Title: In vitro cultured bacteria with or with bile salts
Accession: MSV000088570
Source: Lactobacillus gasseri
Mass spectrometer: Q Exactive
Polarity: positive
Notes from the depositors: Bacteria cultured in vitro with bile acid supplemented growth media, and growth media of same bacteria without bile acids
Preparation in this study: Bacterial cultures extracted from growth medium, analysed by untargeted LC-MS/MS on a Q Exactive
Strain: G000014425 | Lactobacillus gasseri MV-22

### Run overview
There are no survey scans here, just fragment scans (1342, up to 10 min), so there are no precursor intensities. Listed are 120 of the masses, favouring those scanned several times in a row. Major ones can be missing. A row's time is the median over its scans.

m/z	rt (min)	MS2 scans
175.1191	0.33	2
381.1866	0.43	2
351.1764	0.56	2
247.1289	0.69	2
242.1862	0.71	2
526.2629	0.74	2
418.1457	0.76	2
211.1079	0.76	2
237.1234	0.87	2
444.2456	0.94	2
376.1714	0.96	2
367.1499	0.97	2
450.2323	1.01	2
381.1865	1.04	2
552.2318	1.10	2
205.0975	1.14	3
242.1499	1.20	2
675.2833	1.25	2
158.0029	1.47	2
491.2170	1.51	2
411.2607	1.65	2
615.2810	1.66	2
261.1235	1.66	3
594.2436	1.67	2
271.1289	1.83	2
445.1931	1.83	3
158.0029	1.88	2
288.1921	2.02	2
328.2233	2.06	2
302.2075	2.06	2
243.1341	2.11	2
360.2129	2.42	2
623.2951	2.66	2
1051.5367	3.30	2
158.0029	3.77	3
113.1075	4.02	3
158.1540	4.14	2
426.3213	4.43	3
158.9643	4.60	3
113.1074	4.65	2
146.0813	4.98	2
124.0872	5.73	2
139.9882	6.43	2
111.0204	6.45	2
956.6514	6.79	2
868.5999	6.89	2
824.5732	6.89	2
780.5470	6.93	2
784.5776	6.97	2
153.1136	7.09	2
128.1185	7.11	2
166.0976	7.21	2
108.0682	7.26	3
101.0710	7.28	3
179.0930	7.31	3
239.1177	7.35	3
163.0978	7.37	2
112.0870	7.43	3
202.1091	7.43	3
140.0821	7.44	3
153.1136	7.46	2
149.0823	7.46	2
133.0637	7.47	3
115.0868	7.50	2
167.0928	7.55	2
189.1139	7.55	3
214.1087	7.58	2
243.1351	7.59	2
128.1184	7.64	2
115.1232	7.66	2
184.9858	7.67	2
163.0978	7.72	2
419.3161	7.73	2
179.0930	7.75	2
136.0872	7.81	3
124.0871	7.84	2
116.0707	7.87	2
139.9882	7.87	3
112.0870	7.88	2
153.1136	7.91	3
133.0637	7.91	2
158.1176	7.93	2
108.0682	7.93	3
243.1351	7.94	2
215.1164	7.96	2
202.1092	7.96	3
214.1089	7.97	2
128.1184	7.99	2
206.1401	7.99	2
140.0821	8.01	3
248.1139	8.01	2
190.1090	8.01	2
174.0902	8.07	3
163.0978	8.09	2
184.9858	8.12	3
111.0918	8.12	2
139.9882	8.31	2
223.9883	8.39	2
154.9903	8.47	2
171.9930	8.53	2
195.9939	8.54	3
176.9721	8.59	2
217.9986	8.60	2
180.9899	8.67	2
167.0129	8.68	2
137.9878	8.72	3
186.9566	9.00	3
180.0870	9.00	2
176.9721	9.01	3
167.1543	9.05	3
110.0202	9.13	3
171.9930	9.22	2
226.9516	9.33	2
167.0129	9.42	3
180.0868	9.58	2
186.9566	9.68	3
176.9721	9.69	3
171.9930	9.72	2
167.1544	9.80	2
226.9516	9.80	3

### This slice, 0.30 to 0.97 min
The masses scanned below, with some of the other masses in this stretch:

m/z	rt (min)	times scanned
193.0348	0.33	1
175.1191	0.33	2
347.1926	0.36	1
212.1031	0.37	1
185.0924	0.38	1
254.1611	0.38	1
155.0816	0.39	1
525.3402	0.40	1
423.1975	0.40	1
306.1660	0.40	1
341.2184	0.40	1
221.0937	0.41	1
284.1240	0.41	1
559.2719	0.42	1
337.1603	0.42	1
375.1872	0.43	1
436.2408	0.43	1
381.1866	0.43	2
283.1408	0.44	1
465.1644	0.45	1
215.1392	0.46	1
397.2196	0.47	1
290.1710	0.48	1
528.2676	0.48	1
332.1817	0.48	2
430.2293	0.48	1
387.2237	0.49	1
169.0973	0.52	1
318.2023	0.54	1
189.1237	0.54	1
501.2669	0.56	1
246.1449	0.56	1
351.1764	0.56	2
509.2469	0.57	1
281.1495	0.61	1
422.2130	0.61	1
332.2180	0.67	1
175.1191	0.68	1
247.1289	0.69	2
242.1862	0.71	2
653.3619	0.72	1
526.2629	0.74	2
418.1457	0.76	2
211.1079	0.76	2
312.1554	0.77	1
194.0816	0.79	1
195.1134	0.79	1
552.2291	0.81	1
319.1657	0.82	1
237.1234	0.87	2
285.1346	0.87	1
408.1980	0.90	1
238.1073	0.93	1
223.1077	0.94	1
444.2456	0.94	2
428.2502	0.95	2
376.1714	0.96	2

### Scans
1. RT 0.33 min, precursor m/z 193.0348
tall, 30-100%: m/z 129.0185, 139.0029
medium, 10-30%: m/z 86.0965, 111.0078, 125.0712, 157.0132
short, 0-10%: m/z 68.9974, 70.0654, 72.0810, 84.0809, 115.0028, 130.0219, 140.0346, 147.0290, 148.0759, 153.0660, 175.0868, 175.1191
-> Precursor loses 2 H2O to 157.0132, 3 H2O to 139.0029, CH2O2 + H2O to 129.0185. Small ions: 140.0346 C6H6NO3+, 129.0185 C5H5O4+.

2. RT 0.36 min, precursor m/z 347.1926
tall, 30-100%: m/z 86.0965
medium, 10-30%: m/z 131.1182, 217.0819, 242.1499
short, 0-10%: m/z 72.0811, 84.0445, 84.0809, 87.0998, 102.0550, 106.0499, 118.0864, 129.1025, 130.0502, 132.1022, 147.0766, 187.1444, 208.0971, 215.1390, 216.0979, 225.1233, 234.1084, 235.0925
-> Assigned product ions: 242.1499 C11H20N3O3+, 131.1182 C6H15N2O+, 86.0965 C5H12N+. [M+H]+ of C14H26N4O6; a weak lead is Ile-Gln-Ser, CCC(C)C(N)C(=O)NC(CCC(N)=O)C(=O)NC(CO)C(=O)O or something close to it. Confidence 0.51. Class: Polypeptides.
Candidates for C14H26N4O6 [M+H]+, with the chance of each: Ile-Gln-Ser, CCC(C)C(N)C(=O)NC(CCC(N)=O)C(=O)NC(CO)C(=O)O (20%); Leu-Gln-Ser, CC(C)CC(N)C(=O)NC(CCC(N)=O)C(=O)NC(CO)C(=O)O (12%); not listed (68%)

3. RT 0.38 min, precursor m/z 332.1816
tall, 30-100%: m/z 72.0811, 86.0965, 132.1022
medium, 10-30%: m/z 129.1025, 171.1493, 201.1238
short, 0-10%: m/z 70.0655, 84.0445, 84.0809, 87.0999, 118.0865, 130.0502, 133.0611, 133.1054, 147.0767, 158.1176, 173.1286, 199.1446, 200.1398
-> Ion C14H26N3O6+, likely [M+H]+ of C14H25N3O6; structure open. Confidence 1.00.

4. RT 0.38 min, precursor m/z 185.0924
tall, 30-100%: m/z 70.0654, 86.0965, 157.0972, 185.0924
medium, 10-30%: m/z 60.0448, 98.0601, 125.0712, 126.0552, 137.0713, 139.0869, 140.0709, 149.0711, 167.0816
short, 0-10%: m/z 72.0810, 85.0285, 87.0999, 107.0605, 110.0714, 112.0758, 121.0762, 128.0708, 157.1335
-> Assigned ions: 157.0972 C7H13N2O2+, 126.0552 C6H8NO2+, 86.0965 C5H12N+, 70.0654 C4H8N+. Ion formula C8H13N2O3+; adduct and structure open. Confidence 0.98.
Candidates for C8H12N2O3 [M+H]+, with the chance of each: O=C1NC(CO)C(=O)N2CCCC12 (33%); not listed (67%)

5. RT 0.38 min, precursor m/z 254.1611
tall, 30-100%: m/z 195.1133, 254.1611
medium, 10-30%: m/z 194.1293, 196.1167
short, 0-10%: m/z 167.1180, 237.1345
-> Fragments: 237.1345 C11H17N4O2+, 195.1133 C10H15N2O2+, 194.1293 C10H16N3O+, 167.1180 C9H15N2O+. [M+H]+ of C11H19N5O2; a weak lead is Verpacamide A, NC(N)=NCCCC1NC(=O)C2CCCN2C1=O or something close to it. Confidence 0.60. Class: Carboxylic acids and derivatives.

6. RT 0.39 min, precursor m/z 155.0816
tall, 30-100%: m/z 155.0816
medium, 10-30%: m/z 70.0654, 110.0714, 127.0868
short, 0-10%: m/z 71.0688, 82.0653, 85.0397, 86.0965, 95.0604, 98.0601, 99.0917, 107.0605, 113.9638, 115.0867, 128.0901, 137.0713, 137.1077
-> Precursor loses H2O to 137.0713, CO to 127.0868. Assigned product ions: 127.0868 C6H11N2O+, 70.0654 C4H8N+. [M+H]+ of C7H10N2O2; probably Cyclo-prolylglycine, O=C1NCC(=O)N2CCCC12 or a near isomer. Confidence 0.86. Class: Carboxylic acids and derivatives.

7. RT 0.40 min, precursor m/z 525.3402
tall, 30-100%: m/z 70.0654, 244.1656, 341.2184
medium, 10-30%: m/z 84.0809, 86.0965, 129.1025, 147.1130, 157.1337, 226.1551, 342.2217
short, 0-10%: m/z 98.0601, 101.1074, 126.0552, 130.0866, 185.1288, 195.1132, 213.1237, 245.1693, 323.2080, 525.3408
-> Ion C25H45N6O6+, likely [M+H]+ of C25H44N6O6; structure open. Confidence 0.98. Class: Polypeptides.
Candidates for C25H44N6O6 [M+H]+, with the chance of each: CCC(C)C(NC(=O)C(C)N)C(=O)N1CCCC1C(=O)N1CCCC1C(=O)NC(CCCCN)C(=O)O (in silico) (15%); CC(C)CC(NC(=O)C(C)N)C(=O)N1CCCC1C(=O)N1CCCC1C(=O)NC(CCCCN)C(=O)O (in silico) (9%); not listed (76%)

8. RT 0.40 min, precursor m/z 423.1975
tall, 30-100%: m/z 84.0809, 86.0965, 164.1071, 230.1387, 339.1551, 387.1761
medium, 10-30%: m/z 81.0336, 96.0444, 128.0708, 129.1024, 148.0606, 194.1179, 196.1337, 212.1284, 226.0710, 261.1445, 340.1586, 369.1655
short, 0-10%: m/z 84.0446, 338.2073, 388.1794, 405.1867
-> Assigned product ions: 387.1761 C17H27N2O8+, 339.1551 C16H23N2O6+, 230.1387 C11H20NO4+, 164.1071 C10H14NO+, 86.0965 C5H12N+, 84.0809 C5H10N+. Ion C17H31N2O10+, likely [M+H]+ of C17H30N2O10; structure open. Confidence 0.95. Class: Carboxylic acids and derivatives.
Candidates for C17H30N2O10 [M+H]+, with the chance of each: N-Fructosyl isoleucylglutamate, CCC(C)C(NCC1(O)OCC(O)C(O)C1O)C(=O)NC(CCC(=O)O)C(=O)O (14%); CC(C)CC(NCC(=O)C(O)C(O)C(O)CO)C(=O)NC(CCC(=O)O)C(=O)O (in silico) (10%); not listed (76%)

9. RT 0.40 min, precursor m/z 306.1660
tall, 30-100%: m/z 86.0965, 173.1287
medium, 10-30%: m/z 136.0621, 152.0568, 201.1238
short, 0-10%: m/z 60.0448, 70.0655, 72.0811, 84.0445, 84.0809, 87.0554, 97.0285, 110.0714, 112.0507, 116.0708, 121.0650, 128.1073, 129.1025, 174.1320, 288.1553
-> Peaks explained: 173.1287 C8H17N2O2+, 86.0965 C5H12N+. Ion C12H24N3O6+, likely [M+H]+ of C12H23N3O6; structure open. Confidence 0.98.

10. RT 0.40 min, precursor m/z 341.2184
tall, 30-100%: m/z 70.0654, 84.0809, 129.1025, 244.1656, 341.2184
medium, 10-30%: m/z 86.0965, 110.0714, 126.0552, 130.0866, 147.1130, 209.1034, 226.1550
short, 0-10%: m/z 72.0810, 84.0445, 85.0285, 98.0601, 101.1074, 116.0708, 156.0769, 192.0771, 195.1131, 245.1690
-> [M+H]+ of prolylprolyllysine (C16H28N4O4); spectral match. NCCCCC(NC(=O)C1CCCN1C(=O)C1CCCN1)C(=O)O A positional isomer or stereoisomer could give the same spectrum. Belongs to Organic Polymers > Polypeptides.

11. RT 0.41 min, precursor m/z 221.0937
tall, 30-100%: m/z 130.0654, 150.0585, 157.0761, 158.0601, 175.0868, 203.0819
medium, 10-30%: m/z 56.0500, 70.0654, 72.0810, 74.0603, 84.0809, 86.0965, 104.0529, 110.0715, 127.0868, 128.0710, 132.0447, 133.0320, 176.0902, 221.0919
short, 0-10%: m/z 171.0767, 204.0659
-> Small ions: 157.0761 C10H9N2+, 130.0654 C9H8N+, 86.0965 C5H12N+, 84.0809 C5H10N+, 70.0654 C4H8N+. Often a marker: 130.0654 (indole methylene), 86.0965 (leucine or isoleucine immonium), 84.0809 (lysine or pipecolate immonium); isomers are possible.

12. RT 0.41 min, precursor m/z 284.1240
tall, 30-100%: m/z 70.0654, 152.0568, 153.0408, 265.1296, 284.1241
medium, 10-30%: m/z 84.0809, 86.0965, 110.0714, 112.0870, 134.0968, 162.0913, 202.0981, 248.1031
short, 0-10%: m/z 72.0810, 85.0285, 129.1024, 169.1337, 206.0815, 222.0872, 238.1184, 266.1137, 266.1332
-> Precursor loses 2 H2O to 248.1031. Fragments: 248.1031 C12H14N3O3+, 112.0870 C5H10N3+, 84.0809 C5H10N+, 70.0654 C4H8N+. Ion formula probably C12H18N3O5+. Confidence 0.66.

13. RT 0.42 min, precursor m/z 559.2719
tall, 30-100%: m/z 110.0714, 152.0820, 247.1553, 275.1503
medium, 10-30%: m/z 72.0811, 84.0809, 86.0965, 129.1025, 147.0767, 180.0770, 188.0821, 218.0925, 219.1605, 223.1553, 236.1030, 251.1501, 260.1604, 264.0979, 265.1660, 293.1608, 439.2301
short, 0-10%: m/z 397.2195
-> Fragments: 247.1553 C13H19N4O+, 152.0820 C7H10N3O+, 110.0714 C5H8N3+. Ion C23H39N6O10+, likely [M+H]+ of C23H38N6O10; structure open. Confidence 0.78.

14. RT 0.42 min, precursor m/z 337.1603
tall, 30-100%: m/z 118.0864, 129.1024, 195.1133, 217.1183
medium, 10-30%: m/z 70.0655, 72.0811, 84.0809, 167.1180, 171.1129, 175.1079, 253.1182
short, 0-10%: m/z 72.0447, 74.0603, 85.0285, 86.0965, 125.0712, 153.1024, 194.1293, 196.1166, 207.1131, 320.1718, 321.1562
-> Precursor loses C6H10O5 to 175.1079. Fragments: 217.1183 C9H17N2O4+, 195.1133 C10H15N2O2+. Ion formula probably C13H25N2O8+. Confidence 0.52.

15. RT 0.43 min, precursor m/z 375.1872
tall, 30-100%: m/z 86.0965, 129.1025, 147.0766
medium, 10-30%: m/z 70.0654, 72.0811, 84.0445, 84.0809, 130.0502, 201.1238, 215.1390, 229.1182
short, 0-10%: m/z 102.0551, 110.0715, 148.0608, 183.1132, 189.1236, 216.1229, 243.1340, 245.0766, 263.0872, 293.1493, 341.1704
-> Fragments: 201.1238 C9H17N2O3+, 147.0766 C5H11N2O3+, 130.0502 C5H8NO3+, 129.1025 C6H13N2O+, 86.0965 C5H12N+, 84.0809 C5H10N+. [M+H]+ of C15H26N4O7; a weak lead is Asp-Leu-Gln, CC(C)CC(NC(=O)C(N)CC(=O)O)C(=O)NC(CCC(N)=O)C(=O)O or something close to it. Confidence 0.51.

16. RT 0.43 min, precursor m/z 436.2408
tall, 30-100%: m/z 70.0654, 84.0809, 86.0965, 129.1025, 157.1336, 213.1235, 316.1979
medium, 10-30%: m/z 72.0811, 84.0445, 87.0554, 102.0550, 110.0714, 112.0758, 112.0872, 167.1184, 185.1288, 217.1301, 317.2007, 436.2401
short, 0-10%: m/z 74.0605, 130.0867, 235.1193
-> Small ions: 157.1336 C8H17N2O+, 129.1025 C6H13N2O+, 86.0965 C5H12N+, 84.0809 C5H10N+, 70.0654 C4H8N+. Often a marker: 86.0965 (leucine or isoleucine immonium), 84.0809 (lysine or pipecolate immonium), 70.0654 (proline immonium); isomers are possible. Tentative formulas, best first: C17H34N5O8+ 0.12.

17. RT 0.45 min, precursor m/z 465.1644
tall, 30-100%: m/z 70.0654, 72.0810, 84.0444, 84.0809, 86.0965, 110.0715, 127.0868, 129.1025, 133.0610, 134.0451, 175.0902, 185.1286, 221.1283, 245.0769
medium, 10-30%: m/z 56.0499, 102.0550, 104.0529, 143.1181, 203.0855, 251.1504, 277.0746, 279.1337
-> Ion C17H29N4O9S+, likely [M+H]+ of C17H28N4O9S; structure open. Confidence 0.90. Class: Polypeptides. A better scan would help confirm this.
Candidates for C17H28N4O9S [M+H]+, with the chance of each: CSCCC(NC(=O)C(C)N)C(=O)NC(CCC(=O)O)C(=O)NC(CC(=O)O)C(=O)O (in silico) (16%); not listed (84%)

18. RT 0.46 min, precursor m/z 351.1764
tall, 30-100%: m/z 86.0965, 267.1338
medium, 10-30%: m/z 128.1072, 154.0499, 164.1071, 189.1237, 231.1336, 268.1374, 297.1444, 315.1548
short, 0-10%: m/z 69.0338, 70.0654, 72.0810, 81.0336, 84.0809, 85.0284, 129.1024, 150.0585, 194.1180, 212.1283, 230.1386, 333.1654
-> Assigned product ions: 315.1548 C14H23N2O6+, 267.1338 C13H19N2O4+, 86.0965 C5H12N+. Ion C14H27N2O8+, likely [M+H]+ of C14H26N2O8; structure open. Confidence 0.98. Class: Carboxylic acids and derivatives.
Candidates for C14H26N2O8 [M+H]+, with the chance of each: CC(C)CC(NCC(=O)C(O)C(O)C(O)CO)C(=O)NCC(=O)O (in silico) (10%); CC(C)CC(NC(C=O)C(O)C(O)C(O)CO)C(=O)NCC(=O)O (in silico) (3%); not listed (87%)

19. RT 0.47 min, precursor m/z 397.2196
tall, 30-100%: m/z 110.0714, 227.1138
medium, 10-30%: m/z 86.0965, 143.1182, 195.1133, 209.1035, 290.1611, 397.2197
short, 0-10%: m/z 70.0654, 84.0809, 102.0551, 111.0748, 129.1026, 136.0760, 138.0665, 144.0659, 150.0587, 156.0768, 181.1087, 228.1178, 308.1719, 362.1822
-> Peaks explained: 227.1138 C9H15N4O3+, 110.0714 C5H8N3+. Ion C17H29N6O5+, likely [M+H]+ of C17H28N6O5; structure open. Confidence 0.95. Class: Polypeptides.
Candidates for C17H28N6O5 [M+H]+, with the chance of each: CC(C)CC(NC(=O)CN)C(=O)NC(Cc1cnc[nH]1)C(=O)NC(C)C(=O)O (in silico) (12%); CCC(C)C(NC(=O)CN)C(=O)NC(Cc1cnc[nH]1)C(=O)NC(C)C(=O)O (in silico) (10%); not listed (78%)

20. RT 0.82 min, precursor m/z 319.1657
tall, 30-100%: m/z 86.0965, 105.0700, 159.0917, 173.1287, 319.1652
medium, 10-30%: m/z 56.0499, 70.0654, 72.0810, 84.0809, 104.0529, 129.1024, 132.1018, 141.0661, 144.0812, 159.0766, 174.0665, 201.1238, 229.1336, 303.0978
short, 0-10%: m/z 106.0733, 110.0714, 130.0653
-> Small ions: 173.1287 C8H17N2O2+, 159.0917 C10H11N2+, 129.1024 C6H13N2O+, 105.0700 C8H9+, 86.0965 C5H12N+. Often a marker: 159.0917 (tryptophan immonium), 86.0965 (leucine or isoleucine immonium); isomers are possible. Tentative formulas, best first: C17H23N2O4+ 0.28.

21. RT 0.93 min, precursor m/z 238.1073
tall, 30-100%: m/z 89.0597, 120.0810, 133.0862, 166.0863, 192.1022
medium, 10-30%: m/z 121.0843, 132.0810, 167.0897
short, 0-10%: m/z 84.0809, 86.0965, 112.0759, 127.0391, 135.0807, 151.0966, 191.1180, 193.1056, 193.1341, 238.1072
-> Precursor loses CH2O2 to 192.1022. Fragments: 192.1022 C11H14NO2+, 166.0863 C9H12NO2+, 133.0862 C6H13O3+, 132.0810 C9H10N+, 120.0810 C8H10N+, 89.0597 C4H9O2+. Ion C12H16NO4+, likely [M+H]+ of C12H15NO4; structure open. Confidence 0.99. Class: Carboxylic acids and derivatives.
Candidates for C12H15NO4 [M+H]+, with the chance of each: N-lactoyl-phenylalanine, CC(O)C(=O)NC(Cc1ccccc1)C(=O)O (25%); 2-[(2-methoxyacetyl)amino]-3-phenylpropanoic acid, COCC(=O)NC(Cc1ccccc1)C(=O)O (11%); 3-hydroxypropionyl phenylalanine, O=C(CCO)NC(Cc1ccccc1)C(=O)O (3%); not listed (61%)

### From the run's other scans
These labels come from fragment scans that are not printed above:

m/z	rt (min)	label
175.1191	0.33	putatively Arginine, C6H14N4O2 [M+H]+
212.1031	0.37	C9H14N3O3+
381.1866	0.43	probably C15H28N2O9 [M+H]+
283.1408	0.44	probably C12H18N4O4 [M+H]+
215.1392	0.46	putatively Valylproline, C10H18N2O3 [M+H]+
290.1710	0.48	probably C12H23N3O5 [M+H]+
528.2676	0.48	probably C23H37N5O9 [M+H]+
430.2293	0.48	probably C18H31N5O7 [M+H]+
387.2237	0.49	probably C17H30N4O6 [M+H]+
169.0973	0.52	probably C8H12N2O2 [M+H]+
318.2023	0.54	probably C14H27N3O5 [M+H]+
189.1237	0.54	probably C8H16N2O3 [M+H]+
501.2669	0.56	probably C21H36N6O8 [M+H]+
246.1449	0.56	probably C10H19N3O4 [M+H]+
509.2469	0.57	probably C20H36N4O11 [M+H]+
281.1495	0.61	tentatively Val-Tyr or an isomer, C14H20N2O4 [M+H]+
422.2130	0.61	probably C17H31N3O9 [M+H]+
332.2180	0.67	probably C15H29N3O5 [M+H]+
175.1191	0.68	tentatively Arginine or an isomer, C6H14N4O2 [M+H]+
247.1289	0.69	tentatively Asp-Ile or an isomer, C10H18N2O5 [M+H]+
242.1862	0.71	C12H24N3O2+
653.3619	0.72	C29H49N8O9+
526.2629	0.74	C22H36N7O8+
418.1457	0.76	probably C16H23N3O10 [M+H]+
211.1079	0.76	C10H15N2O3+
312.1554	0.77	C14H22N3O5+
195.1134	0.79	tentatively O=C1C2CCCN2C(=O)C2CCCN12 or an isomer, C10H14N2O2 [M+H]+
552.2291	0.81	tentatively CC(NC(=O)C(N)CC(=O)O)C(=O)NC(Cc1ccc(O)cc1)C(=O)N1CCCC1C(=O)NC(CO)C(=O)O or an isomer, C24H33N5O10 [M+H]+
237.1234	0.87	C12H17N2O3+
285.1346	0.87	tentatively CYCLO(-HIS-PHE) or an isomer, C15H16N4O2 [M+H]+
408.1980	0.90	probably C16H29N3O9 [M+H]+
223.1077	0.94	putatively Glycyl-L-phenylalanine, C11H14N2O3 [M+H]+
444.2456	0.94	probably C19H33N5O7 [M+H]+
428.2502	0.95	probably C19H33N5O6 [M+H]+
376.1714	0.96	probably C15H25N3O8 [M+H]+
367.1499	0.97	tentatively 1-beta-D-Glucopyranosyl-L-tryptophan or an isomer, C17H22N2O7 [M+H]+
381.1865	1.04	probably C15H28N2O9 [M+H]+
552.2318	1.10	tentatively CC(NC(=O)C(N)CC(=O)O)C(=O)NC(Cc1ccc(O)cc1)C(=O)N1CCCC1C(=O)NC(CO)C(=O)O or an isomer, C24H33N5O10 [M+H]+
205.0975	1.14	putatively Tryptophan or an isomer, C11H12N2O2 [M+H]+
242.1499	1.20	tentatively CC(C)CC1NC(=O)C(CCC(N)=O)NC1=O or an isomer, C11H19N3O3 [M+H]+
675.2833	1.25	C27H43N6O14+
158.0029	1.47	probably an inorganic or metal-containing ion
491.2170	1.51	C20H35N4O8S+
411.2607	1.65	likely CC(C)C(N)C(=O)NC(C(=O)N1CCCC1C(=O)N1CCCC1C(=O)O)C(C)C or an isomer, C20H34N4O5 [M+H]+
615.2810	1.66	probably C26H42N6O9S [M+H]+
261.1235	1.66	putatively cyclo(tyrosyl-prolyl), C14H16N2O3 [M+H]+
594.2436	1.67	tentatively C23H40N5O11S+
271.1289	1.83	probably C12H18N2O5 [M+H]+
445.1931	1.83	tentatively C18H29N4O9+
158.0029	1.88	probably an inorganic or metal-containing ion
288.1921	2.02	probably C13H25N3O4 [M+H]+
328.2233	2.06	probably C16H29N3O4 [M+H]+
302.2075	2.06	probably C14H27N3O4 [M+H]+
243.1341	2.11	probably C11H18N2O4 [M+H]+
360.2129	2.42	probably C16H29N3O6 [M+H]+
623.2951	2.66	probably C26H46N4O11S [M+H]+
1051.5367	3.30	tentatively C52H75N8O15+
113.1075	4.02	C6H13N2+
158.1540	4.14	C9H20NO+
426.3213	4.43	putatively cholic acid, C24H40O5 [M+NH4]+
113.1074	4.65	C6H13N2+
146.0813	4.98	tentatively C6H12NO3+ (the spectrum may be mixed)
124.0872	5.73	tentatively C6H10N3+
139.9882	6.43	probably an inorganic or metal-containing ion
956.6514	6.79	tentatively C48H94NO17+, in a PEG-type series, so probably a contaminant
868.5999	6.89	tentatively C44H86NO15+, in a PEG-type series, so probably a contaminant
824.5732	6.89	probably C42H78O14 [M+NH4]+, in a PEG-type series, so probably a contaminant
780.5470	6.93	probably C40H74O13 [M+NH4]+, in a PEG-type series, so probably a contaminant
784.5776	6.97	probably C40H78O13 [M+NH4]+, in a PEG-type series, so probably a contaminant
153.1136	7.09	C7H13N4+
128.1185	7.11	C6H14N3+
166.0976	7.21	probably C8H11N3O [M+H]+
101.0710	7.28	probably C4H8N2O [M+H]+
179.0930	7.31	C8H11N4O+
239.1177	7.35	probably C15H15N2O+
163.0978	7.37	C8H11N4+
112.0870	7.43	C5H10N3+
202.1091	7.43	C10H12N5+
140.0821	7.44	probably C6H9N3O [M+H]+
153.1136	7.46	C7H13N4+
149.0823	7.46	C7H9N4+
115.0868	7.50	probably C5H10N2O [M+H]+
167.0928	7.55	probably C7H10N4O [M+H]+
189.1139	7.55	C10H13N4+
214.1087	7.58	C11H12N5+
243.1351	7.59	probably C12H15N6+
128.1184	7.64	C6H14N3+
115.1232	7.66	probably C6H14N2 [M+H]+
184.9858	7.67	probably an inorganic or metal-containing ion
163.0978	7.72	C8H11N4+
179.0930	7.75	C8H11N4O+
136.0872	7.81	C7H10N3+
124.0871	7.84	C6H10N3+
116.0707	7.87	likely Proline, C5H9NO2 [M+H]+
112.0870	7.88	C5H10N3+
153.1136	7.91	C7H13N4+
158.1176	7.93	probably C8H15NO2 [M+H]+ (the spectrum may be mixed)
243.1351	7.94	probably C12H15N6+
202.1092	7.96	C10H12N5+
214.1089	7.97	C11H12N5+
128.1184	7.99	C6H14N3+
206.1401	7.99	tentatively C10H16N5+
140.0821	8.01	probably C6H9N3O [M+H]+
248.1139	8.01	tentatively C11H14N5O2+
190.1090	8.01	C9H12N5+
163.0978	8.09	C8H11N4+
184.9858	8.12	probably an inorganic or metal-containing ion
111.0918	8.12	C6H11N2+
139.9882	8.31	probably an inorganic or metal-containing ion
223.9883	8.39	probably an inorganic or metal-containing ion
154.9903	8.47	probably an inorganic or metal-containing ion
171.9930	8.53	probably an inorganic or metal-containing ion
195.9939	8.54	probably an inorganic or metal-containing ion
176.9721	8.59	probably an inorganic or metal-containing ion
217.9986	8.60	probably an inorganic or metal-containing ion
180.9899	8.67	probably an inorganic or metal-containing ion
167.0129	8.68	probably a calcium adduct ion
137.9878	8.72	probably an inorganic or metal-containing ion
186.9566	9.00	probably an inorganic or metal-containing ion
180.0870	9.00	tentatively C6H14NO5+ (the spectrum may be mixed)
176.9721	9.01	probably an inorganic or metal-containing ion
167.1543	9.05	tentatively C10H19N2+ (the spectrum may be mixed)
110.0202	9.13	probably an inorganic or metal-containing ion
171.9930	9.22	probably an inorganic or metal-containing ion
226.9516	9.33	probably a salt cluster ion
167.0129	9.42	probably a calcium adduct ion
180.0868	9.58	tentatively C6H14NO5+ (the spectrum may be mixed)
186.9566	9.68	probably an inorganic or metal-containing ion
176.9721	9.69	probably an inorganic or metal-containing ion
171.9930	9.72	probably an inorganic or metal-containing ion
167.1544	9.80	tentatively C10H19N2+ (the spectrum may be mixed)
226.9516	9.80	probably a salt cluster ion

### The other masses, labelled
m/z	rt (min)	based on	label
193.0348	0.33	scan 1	unassigned
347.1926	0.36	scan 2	tentatively Ile-Gln-Ser or an isomer, C14H26N4O6 [M+H]+
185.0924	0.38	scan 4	C8H13N2O3+
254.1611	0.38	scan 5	tentatively Verpacamide A or an isomer, C11H19N5O2 [M+H]+
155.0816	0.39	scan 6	likely Cyclo-prolylglycine or an isomer, C7H10N2O2 [M+H]+
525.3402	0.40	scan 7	probably C25H44N6O6 [M+H]+
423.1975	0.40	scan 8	probably C17H30N2O10 [M+H]+
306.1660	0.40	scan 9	probably C12H23N3O6 [M+H]+
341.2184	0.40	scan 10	putatively prolylprolyllysine, C16H28N4O4 [M+H]+
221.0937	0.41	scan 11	unassigned
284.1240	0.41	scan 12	tentatively C12H18N3O5+
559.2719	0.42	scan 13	probably C23H38N6O10 [M+H]+
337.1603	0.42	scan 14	tentatively C13H25N2O8+
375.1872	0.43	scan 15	tentatively Asp-Leu-Gln or an isomer, C15H26N4O7 [M+H]+
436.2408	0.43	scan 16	unassigned
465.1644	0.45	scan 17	probably C17H28N4O9S [M+H]+
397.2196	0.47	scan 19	probably C17H28N6O5 [M+H]+
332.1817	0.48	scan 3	probably C14H25N3O6 [M+H]+
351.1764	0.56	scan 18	probably C14H26N2O8 [M+H]+
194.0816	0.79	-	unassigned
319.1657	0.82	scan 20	unassigned
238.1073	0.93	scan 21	probably C12H15NO4 [M+H]+
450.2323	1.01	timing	probably [M+Na]+ of the molecule that gives 428.2502 (C19H33N5O6)
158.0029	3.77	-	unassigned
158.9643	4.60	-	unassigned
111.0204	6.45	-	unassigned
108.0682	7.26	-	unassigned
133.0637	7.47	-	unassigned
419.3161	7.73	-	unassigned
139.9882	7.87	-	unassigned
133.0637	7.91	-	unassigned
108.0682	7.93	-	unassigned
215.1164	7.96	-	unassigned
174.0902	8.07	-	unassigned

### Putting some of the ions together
- At 0.95 min, 2 masses probably come from one molecule, C19H33N5O6: 428.2502 [M+H]+ and 450.2323 [M+Na]+.